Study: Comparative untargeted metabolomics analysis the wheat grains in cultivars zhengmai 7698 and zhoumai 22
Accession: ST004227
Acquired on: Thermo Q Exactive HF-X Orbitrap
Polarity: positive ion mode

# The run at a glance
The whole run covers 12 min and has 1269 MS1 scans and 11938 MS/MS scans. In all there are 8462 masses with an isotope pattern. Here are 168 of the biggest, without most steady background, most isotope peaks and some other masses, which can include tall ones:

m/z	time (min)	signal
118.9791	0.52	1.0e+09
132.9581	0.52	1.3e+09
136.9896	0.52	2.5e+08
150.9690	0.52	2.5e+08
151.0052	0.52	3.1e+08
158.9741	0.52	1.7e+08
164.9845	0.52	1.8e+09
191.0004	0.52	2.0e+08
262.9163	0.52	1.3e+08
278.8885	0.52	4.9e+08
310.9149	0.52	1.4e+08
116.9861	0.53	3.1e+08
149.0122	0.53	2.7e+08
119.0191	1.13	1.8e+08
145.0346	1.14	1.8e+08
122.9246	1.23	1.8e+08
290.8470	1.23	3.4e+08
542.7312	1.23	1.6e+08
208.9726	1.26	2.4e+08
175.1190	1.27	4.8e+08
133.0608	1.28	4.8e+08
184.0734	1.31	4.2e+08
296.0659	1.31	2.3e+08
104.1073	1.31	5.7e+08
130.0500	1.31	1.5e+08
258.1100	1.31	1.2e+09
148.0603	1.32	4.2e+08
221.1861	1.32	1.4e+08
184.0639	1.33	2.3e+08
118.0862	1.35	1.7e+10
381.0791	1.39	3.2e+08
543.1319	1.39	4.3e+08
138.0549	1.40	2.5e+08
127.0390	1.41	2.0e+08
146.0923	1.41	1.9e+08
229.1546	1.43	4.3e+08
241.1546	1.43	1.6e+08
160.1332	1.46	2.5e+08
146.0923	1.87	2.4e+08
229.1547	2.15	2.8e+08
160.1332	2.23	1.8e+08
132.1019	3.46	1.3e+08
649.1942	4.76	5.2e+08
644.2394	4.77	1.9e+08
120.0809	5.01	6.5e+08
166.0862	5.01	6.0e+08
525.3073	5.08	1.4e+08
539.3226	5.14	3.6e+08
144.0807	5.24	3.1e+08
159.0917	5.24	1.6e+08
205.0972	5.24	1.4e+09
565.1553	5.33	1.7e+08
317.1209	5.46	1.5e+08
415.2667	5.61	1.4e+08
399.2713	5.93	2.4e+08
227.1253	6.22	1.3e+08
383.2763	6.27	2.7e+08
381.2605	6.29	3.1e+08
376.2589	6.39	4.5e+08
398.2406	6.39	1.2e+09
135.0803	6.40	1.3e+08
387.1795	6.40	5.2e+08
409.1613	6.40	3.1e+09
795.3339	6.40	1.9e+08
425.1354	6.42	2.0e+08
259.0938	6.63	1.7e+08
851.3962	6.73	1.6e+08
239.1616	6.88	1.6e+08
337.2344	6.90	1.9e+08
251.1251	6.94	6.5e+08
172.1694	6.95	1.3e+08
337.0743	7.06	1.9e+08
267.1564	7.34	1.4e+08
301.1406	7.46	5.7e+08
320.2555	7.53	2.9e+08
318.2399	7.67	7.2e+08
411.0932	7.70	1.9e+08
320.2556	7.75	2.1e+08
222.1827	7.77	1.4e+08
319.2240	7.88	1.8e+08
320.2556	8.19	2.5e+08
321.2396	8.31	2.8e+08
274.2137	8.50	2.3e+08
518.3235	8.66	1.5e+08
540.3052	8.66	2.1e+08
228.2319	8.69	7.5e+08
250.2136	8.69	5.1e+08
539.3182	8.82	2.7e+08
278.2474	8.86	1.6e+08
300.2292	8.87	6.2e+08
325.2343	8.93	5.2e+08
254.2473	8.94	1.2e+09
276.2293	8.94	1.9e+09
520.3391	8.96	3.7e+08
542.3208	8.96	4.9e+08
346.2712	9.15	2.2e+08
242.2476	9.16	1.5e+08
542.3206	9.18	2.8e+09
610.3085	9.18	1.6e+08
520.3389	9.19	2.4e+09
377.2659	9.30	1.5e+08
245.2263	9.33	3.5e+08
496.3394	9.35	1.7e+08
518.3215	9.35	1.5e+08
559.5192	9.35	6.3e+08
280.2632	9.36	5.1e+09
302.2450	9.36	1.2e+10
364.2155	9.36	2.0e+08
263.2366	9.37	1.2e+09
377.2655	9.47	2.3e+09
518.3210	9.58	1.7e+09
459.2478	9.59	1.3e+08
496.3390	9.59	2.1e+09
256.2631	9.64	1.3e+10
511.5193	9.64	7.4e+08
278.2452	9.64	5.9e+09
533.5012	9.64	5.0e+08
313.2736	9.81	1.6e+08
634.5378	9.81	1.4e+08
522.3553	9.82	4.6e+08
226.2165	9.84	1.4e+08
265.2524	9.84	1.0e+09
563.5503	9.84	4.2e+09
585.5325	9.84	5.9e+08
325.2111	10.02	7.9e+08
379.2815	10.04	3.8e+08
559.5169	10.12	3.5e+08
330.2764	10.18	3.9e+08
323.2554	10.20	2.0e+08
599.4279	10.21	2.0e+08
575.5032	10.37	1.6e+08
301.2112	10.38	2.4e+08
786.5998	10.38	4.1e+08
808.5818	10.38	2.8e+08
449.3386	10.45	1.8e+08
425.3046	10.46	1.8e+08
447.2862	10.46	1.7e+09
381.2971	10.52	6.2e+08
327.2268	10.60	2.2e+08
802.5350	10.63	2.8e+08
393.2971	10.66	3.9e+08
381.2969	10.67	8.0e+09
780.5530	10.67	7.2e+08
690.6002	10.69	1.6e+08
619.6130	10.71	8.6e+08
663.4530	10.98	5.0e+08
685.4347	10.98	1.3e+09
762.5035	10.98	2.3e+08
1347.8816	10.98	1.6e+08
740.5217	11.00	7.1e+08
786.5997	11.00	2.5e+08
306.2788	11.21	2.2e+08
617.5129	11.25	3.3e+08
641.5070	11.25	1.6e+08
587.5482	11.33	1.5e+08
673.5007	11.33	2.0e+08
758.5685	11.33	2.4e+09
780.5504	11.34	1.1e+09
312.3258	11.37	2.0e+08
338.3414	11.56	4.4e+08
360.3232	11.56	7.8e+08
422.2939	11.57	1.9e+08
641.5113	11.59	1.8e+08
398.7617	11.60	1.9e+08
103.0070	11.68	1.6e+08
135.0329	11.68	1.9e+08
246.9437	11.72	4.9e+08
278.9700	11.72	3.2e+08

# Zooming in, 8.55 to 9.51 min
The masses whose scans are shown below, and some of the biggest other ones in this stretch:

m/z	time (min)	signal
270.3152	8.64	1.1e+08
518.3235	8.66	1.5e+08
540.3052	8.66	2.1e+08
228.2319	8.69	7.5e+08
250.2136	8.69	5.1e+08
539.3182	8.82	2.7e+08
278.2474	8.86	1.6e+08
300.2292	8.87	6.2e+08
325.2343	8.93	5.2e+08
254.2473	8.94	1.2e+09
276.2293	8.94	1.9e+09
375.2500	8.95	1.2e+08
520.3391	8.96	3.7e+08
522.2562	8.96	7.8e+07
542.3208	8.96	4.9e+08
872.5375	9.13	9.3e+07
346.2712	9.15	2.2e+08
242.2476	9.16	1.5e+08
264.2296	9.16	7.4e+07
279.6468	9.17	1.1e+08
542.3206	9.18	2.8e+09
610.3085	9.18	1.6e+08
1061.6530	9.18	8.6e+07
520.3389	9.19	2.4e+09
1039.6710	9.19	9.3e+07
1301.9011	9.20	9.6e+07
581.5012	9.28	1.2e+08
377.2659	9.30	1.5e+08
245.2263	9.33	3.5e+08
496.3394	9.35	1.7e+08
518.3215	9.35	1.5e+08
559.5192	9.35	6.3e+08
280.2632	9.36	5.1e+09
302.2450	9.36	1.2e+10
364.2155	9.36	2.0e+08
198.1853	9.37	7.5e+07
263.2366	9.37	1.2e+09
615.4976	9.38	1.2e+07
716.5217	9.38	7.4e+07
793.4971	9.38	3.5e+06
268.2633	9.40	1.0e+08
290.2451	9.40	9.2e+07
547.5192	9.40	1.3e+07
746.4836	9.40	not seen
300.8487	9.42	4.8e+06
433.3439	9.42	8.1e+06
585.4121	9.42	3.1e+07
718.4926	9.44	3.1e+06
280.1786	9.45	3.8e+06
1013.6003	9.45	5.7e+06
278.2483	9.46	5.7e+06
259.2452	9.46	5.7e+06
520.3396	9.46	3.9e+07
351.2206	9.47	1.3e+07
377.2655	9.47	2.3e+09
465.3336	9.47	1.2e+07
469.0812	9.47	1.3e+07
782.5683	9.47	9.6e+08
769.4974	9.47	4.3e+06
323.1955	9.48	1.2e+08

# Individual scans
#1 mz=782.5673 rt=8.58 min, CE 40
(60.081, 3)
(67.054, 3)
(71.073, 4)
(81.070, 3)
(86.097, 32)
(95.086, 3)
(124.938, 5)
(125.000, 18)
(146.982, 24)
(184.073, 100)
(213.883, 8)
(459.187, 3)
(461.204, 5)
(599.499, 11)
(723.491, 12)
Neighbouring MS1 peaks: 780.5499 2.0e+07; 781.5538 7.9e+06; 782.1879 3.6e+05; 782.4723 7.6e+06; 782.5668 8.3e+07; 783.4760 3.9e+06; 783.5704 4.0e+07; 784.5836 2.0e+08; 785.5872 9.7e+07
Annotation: Composition C42H82NNaO8P+; not identified further. Confidence 0.95. Likely class: Glycerophospholipids.
Peak formulas, by exact mass:
  146.982 C2H5NaO4P+
  86.097 C5H12N+

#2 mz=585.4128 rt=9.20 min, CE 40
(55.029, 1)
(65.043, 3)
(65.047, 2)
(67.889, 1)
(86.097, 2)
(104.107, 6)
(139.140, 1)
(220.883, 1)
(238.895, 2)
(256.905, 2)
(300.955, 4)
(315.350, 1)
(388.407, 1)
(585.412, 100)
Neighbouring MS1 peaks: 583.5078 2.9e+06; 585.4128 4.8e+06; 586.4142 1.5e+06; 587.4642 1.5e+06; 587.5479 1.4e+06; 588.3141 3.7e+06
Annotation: Fragments with one fitting formula: 104.107 C5H14NO+, 86.097 C5H12N+, 55.029 C2H3N2+.

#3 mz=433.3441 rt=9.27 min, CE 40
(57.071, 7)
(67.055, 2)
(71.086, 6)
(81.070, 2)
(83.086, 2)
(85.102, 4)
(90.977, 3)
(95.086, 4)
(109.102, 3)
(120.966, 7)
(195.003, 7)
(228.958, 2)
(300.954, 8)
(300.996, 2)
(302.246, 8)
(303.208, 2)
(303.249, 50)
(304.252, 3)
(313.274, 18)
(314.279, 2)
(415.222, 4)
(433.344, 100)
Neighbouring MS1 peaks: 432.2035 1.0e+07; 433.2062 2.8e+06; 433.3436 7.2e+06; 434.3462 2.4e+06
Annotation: Best ion formula, uncertain: C29H46NaO+. This ion alone may not settle the call.

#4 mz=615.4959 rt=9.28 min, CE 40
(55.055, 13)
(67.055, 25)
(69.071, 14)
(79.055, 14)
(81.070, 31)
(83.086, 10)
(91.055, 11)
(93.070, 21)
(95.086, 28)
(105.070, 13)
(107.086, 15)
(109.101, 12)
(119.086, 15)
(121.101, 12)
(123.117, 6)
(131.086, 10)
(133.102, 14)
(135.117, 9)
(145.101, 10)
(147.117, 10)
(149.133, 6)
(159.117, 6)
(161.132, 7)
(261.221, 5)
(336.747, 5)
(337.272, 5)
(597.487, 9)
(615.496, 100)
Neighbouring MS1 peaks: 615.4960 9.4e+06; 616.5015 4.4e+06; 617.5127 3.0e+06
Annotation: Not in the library, but it fragments like DG 36:6 offset by +2.0157 = +H2. So [M+H]+ of C39H66O5. Likely change: two more hydrogens (a reduced form). The formula is firmer than the structure.
Peak formulas, by exact mass:
  615.496 precursor
  261.221 C18H29O+
  161.132 C12H17+
  159.117 C12H15+
  149.133 C11H17+
  147.117 C11H15+
  145.101 C11H13+
  135.117 C10H15+
  133.102 C10H13+
  131.086 C10H11+
  123.117 C9H15+
  121.101 C9H13+
  119.086 C9H11+
  109.101 C8H13+
  107.086 C8H11+
  105.070 C8H9+
  95.086 C7H11+
  93.070 C7H9+
  91.055 C7H7+
  83.086 C6H11+
  81.070 C6H9+
  79.055 C6H7+
  69.071 C5H9+
  67.055 C5H7+
  55.055 C4H7+

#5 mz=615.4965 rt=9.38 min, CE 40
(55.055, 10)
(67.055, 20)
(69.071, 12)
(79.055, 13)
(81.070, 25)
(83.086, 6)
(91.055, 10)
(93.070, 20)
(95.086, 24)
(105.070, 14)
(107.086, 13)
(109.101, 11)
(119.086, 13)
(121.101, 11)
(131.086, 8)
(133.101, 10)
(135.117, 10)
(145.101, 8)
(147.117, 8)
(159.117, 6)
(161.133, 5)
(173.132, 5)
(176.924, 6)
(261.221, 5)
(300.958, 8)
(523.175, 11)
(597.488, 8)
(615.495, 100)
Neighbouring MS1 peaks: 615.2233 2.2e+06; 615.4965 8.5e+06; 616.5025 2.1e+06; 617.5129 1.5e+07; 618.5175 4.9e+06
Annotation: Ranked ion formulas (unconfirmed): C39H67O5+, score 0.78; C34H67N2O7+, score 0.17. Top candidate: [M+H]+ of C39H66O5. If C39H67O5+: fragments: 597.488 C39H65O4+, 261.221 C18H29O+, 173.132 C13H17+, 161.133 C12H17+, 159.117 C12H15+, 147.117 C11H15+, 145.101 C11H13+, 135.117 C10H15+, 133.101 C10H13+, 131.086 C10H11+, 121.101 C9H13+, 119.086 C9H11+, 109.101 C8H13+, 107.086 C8H11+, 105.070 C8H9+, 95.086 C7H11+, 93.070 C7H9+, 91.055 C7H7+, 83.086 C6H11+, 81.070 C6H9+, 79.055 C6H7+, 69.071 C5H9+, 67.055 C5H7+, 55.055 C4H7+. Losses from the precursor: H2O to 597.488.

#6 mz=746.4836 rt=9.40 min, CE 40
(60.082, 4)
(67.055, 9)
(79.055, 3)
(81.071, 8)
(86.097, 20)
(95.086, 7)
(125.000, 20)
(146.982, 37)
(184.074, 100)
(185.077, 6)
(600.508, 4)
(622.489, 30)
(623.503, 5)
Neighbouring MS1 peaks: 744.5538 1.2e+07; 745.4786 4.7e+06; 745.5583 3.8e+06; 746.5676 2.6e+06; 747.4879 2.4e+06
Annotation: Fragments with one fitting formula: 95.086 C7H11+, 86.097 C5H12N+, 81.071 C6H9+, 67.055 C5H7+.

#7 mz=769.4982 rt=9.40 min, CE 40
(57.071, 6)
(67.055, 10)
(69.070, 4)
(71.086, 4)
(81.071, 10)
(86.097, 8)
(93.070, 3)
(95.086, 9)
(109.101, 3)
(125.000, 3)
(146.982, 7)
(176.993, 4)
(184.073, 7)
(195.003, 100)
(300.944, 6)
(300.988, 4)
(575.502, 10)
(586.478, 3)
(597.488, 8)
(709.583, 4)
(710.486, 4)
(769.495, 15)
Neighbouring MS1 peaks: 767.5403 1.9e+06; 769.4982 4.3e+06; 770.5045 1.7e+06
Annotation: C40H75NaO10P+; most likely C40H75O10P as [M+Na]+. No structure assigned. Confidence 0.94. Likely class: Glycerophospholipids.
Peak formulas, by exact mass:
  769.495 precursor
  195.003 C3H9NaO6P+
  176.993 C3H7NaO5P+
  146.982 C2H5NaO4P+
  95.086 C7H11+
  81.071 C6H9+
  71.086 C5H11+
  69.070 C5H9+
  67.055 C5H7+
  57.071 C4H9+

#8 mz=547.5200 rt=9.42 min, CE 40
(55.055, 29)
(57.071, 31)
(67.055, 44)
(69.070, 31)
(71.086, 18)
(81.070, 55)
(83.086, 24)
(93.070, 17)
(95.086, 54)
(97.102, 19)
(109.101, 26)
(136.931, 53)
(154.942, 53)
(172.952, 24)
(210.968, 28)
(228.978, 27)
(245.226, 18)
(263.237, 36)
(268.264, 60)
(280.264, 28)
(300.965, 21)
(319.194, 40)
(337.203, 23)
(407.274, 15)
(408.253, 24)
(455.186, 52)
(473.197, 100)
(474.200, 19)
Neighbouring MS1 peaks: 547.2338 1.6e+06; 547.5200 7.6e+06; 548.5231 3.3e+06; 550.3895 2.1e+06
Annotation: Fragments with one fitting formula: 109.101 C8H13+, 97.102 C7H13+, 95.086 C7H11+, 93.070 C7H9+, 83.086 C6H11+, 81.070 C6H9+, 71.086 C5H11+, 69.070 C5H9+, 67.055 C5H7+, 57.071 C4H9+, 55.055 C4H7+.

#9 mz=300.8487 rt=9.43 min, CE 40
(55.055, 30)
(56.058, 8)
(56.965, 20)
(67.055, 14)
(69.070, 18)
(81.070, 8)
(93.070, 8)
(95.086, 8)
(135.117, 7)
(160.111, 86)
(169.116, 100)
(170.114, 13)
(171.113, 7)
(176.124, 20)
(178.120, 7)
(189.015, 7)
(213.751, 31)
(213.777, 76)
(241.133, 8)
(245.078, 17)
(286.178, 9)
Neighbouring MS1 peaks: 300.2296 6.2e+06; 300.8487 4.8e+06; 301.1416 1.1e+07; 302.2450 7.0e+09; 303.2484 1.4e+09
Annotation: Fragments with one fitting formula: 95.086 C7H11+, 93.070 C7H9+, 81.070 C6H9+, 69.070 C5H9+, 67.055 C5H7+, 55.055 C4H7+. The spectrum may be mixed.

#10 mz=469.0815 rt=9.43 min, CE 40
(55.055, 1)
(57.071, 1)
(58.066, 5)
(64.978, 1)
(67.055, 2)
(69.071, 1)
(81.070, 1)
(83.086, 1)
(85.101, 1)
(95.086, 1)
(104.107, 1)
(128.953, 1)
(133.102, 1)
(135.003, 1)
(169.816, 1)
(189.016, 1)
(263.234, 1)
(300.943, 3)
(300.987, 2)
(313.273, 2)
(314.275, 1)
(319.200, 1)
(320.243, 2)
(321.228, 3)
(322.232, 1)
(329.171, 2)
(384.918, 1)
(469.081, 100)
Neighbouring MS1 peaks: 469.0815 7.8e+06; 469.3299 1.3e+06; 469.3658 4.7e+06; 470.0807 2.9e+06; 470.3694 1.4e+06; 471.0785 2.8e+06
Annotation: Fragments with one fitting formula: 133.102 C10H13+, 104.107 C5H14NO+, 95.086 C7H11+, 85.101 C6H13+, 83.086 C6H11+, 81.070 C6H9+, 69.071 C5H9+, 67.055 C5H7+, 58.066 C3H8N+, 57.071 C4H9+, 55.055 C4H7+.

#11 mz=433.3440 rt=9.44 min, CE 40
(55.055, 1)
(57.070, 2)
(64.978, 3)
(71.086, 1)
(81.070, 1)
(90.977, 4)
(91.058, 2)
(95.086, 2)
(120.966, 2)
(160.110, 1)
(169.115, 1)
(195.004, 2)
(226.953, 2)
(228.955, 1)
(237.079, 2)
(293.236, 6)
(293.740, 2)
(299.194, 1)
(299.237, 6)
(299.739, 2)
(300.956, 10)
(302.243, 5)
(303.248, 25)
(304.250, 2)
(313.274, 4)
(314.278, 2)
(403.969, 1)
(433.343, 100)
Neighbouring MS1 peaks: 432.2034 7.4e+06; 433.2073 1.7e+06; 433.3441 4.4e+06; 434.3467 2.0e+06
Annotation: Best ion formula, uncertain: C29H46NaO+. This ion alone may not settle the call.

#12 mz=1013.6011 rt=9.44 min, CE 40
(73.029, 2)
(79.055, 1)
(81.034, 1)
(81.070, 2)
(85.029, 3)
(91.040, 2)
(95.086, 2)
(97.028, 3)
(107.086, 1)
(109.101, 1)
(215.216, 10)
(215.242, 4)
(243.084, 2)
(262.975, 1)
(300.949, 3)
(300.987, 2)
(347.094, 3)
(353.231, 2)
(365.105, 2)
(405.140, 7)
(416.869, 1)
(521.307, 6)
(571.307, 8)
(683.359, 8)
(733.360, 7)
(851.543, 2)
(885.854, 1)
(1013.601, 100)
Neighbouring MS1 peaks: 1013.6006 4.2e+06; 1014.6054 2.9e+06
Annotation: Fragments with one fitting formula: 109.101 C8H13+, 107.086 C8H11+, 95.086 C7H11+, 91.040 C3H7O3+, 85.029 C4H5O2+, 81.070 C6H9+, 81.034 C5H5O+, 79.055 C6H7+, 73.029 C3H5O2+.

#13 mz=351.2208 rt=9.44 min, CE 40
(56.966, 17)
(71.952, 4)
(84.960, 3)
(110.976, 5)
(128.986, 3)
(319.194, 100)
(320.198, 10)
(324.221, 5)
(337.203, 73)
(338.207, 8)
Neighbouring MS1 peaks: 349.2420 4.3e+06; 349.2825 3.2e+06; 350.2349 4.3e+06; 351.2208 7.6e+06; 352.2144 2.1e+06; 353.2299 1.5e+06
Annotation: Ranked ion formulas (unconfirmed): C17H35O5S+, score 0.39.

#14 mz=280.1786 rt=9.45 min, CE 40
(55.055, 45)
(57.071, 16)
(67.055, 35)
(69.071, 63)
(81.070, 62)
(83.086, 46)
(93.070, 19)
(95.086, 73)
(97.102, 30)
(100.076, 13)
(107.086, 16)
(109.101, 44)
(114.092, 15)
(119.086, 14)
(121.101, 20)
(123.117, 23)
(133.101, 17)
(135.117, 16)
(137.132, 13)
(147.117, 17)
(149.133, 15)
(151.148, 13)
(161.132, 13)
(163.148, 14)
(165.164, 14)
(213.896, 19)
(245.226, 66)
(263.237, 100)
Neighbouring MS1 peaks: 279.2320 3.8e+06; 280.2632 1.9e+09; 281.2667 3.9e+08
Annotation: Fragments with one fitting formula: 163.148 C12H19+, 161.132 C12H17+, 151.148 C11H19+, 149.133 C11H17+, 147.117 C11H15+, 137.132 C10H17+, 135.117 C10H15+, 133.101 C10H13+, 123.117 C9H15+, 121.101 C9H13+, 119.086 C9H11+, 114.092 C6H12NO+, 109.101 C8H13+, 107.086 C8H11+, 100.076 C5H10NO+, 97.102 C7H13+, 95.086 C7H11+, 93.070 C7H9+, 83.086 C6H11+, 81.070 C6H9+, 69.071 C5H9+, 67.055 C5H7+, 57.071 C4H9+, 55.055 C4H7+. The spectrum may be mixed.

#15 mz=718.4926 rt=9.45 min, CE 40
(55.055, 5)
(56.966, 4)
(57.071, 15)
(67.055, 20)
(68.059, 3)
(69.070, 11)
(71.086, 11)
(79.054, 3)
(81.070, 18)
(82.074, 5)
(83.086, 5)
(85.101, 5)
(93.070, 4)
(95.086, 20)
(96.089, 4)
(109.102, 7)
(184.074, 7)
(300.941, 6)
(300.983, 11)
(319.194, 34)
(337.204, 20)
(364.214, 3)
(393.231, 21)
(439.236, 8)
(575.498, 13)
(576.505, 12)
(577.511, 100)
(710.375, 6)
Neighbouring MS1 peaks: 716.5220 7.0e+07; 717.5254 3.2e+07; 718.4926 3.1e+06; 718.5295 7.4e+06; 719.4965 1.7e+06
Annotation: Ranked ion formulas (unconfirmed): C38H74NO7P2+, score 0.58. Top candidate: [M+H]+ of C38H73NO7P2. If C38H74NO7P2+: assigned ions: 439.236 C20H41O6P2+, 184.074 C5H15NO4P+, 109.102 C8H13+, 95.086 C7H11+, 93.070 C7H9+, 85.101 C6H13+, 83.086 C6H11+, 81.070 C6H9+, 71.086 C5H11+, 69.070 C5H9+, 67.055 C5H7+, 57.071 C4H9+, 55.055 C4H7+. The spectrum may be mixed.

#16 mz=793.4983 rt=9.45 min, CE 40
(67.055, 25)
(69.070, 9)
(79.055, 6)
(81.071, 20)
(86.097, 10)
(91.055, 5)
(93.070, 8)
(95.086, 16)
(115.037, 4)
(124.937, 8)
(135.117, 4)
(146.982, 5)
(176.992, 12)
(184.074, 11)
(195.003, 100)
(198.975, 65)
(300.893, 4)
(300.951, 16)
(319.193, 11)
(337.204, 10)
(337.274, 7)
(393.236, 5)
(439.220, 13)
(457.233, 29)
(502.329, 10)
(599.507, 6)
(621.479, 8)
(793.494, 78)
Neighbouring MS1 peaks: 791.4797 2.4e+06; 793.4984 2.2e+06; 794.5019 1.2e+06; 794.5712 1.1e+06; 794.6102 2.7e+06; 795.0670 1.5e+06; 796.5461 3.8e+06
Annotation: Fragments with one fitting formula: 95.086 C7H11+, 93.070 C7H9+, 91.055 C7H7+, 86.097 C5H12N+, 81.071 C6H9+, 79.055 C6H7+, 69.070 C5H9+, 67.055 C5H7+.

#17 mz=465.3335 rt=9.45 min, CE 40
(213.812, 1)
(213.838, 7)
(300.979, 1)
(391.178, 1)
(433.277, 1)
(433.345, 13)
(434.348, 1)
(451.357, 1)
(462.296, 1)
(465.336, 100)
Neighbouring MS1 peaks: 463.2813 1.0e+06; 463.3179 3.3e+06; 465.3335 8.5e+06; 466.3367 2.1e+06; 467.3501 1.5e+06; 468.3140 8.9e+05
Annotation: Composition C29H46NaO3+; not identified further. This ion alone may not settle the call.

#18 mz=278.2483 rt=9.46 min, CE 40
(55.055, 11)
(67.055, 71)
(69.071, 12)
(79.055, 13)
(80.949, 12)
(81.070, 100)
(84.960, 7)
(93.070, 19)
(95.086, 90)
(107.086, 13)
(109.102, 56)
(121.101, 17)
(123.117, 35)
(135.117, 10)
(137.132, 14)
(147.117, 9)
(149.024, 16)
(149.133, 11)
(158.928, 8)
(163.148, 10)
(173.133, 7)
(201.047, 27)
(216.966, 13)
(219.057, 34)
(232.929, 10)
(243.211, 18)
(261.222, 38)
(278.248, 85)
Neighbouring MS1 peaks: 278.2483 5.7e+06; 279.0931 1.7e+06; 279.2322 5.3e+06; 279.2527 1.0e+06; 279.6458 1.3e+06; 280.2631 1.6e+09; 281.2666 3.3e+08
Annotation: Composition C18H32NO+; not identified further. Confidence 0.96.
Peak formulas, by exact mass:
  278.248 precursor
  261.222 C18H29O+ loss of NH3
  243.211 C18H27+ loss of H2O + NH3
  163.148 C12H19+
  149.133 C11H17+
  147.117 C11H15+
  137.132 C10H17+
  135.117 C10H15+
  123.117 C9H15+
  121.101 C9H13+
  109.102 C8H13+
  107.086 C8H11+
  95.086 C7H11+
  93.070 C7H9+
  81.070 C6H9+
  79.055 C6H7+
  69.071 C5H9+
  67.055 C5H7+
  55.055 C4H7+

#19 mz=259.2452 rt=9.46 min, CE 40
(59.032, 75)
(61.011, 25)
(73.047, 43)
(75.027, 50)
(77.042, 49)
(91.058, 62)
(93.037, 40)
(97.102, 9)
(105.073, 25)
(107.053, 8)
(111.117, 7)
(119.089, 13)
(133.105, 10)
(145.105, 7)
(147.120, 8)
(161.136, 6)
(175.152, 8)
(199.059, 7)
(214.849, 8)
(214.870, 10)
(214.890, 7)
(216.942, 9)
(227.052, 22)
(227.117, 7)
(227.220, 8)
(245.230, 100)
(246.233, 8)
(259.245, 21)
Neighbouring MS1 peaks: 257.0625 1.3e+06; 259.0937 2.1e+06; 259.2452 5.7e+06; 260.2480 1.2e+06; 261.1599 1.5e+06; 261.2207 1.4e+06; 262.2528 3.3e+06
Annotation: No annotation.

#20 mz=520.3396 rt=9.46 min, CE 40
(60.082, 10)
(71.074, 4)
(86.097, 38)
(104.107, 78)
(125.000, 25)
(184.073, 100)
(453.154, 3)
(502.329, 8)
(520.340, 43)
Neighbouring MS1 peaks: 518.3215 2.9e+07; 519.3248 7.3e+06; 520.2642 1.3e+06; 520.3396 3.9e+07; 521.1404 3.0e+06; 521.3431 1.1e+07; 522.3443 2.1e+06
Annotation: Level 3: LPC 18:2 | C26H50NO7P | [M+H]+.
Peak formulas, by exact mass:
  520.340 precursor
  502.329 C26H49NO6P+ loss of H2O
  184.073 C5H15NO4P+
  125.000 C2H6O4P+
  104.107 C5H14NO+
  86.097 C5H12N+
  60.082 C3H10N+

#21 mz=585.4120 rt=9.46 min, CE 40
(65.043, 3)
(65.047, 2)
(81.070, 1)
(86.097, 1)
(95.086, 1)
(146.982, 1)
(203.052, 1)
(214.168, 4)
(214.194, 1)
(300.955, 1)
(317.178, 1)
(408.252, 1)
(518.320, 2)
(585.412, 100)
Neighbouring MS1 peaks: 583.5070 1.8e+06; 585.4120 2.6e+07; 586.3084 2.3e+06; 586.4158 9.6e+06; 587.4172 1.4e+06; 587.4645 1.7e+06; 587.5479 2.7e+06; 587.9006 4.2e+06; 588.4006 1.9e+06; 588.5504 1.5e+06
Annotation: Fragments with one fitting formula: 95.086 C7H11+, 86.097 C5H12N+, 81.070 C6H9+.

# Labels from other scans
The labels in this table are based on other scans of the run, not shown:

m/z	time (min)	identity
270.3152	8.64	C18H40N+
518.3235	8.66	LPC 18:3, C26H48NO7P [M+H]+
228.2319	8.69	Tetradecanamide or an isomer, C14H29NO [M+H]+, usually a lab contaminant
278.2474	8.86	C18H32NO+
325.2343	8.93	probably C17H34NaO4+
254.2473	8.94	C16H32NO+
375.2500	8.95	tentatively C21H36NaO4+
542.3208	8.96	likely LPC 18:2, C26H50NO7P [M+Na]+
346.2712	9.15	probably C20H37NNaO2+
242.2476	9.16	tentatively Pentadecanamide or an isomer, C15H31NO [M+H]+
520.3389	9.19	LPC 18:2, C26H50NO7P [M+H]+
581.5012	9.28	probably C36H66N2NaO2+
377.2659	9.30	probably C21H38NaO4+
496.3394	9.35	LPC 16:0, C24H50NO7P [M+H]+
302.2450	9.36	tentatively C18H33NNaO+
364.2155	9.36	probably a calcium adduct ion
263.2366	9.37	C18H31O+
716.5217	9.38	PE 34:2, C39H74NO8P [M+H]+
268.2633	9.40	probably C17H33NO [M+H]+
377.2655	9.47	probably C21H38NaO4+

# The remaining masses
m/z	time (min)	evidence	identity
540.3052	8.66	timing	probably [M+Na]+ of the molecule that gives 518.3235 (LPC 18:3)
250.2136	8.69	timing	probably [M+Na]+ of the molecule that gives 228.2319 (Tetradecanamide or an isomer), usually a lab contaminant
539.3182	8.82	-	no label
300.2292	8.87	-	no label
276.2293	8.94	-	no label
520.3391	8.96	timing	probably [M+H]+ of the molecule that gives 542.3208 (likely LPC 18:2)
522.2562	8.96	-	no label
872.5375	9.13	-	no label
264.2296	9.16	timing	probably [M+Na]+ of the molecule that gives 242.2476 (tentatively Pentadecanamide or an isomer)
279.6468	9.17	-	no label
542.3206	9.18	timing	probably [M+Na]+ of the molecule that gives 520.3389 (LPC 18:2)
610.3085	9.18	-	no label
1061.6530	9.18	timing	probably [2M+Na]+ of the molecule that gives 520.3389 (LPC 18:2)
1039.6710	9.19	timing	probably [2M+H]+ of the molecule that gives 520.3389 (LPC 18:2)
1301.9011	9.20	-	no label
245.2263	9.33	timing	probably [M+H-H2O]+ of the molecule that gives 263.2366 (C18H30O)
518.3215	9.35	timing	probably [M+Na]+ of the molecule that gives 496.3394 (LPC 16:0)
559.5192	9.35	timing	probably [2M+H]+ of the molecule that gives 302.2450 (tentatively C18H33NO)
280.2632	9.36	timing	probably [M+H]+ of the molecule that gives 302.2450 (tentatively C18H33NO)
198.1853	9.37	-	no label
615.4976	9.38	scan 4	probably C39H66O5 [M+H]+
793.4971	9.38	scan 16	no label
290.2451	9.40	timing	probably [M+Na]+ of the molecule that gives 268.2633 (C17H33NO)
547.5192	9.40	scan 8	no label
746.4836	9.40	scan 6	no label
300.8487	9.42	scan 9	no label
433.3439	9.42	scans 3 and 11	tentatively C29H46NaO+
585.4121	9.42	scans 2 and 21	no label
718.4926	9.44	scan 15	no label
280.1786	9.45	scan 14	no label
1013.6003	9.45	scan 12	no label
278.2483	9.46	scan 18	C18H32NO+
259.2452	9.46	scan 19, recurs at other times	no label (perhaps background, or a peak's tail)
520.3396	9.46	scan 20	LPC 18:2, C26H50NO7P [M+H]+
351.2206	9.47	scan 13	no label
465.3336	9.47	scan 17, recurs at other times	probably C29H46NaO3+ (perhaps background, or a peak's tail)
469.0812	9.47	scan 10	no label
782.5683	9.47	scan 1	C42H82NNaO8P+
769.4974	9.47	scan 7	probably C40H75O10P [M+Na]+
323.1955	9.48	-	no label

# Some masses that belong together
- At 8.66 min, 2 masses probably come from one molecule, LPC 18:3 (C26H48NO7P): 518.3235 [M+H]+ and 540.3052 [M+Na]+.
- At 8.69 min, 2 masses probably come from one molecule, Tetradecanamide or an isomer (C14H29NO), usually a lab contaminant: 228.2319 [M+H]+ and 250.2136 [M+Na]+.
- At 8.96 min, 2 masses probably come from one molecule, likely LPC 18:2 (C26H50NO7P): 542.3208 [M+Na]+ and 520.3391 [M+H]+.
- At 9.16 min, 2 masses probably come from one molecule, tentatively Pentadecanamide or an isomer (C15H31NO): 242.2476 [M+H]+ and 264.2296 [M+Na]+.
- At 9.19 min, 4 masses probably come from one molecule, LPC 18:2 (C26H50NO7P): 520.3389 [M+H]+, 542.3206 [M+Na]+, 1039.6710 [2M+H]+ and 1061.6530 [2M+Na]+.
- At 9.35 min, 2 masses probably come from one molecule, LPC 16:0 (C24H50NO7P): 496.3394 [M+H]+ and 518.3215 [M+Na]+.
- At 9.36 min, 3 masses probably come from one molecule, C18H33NO: 302.2450 [M+Na]+, 280.2632 [M+H]+ and 559.5192 [2M+H]+.
- At 9.37 min, 2 masses probably come from one molecule, C18H30O: 263.2366 [M+H]+ and 245.2263 [M+H-H2O]+.
- At 9.40 min, 2 masses probably come from one molecule, C17H33NO: 268.2633 [M+H]+ and 290.2451 [M+Na]+.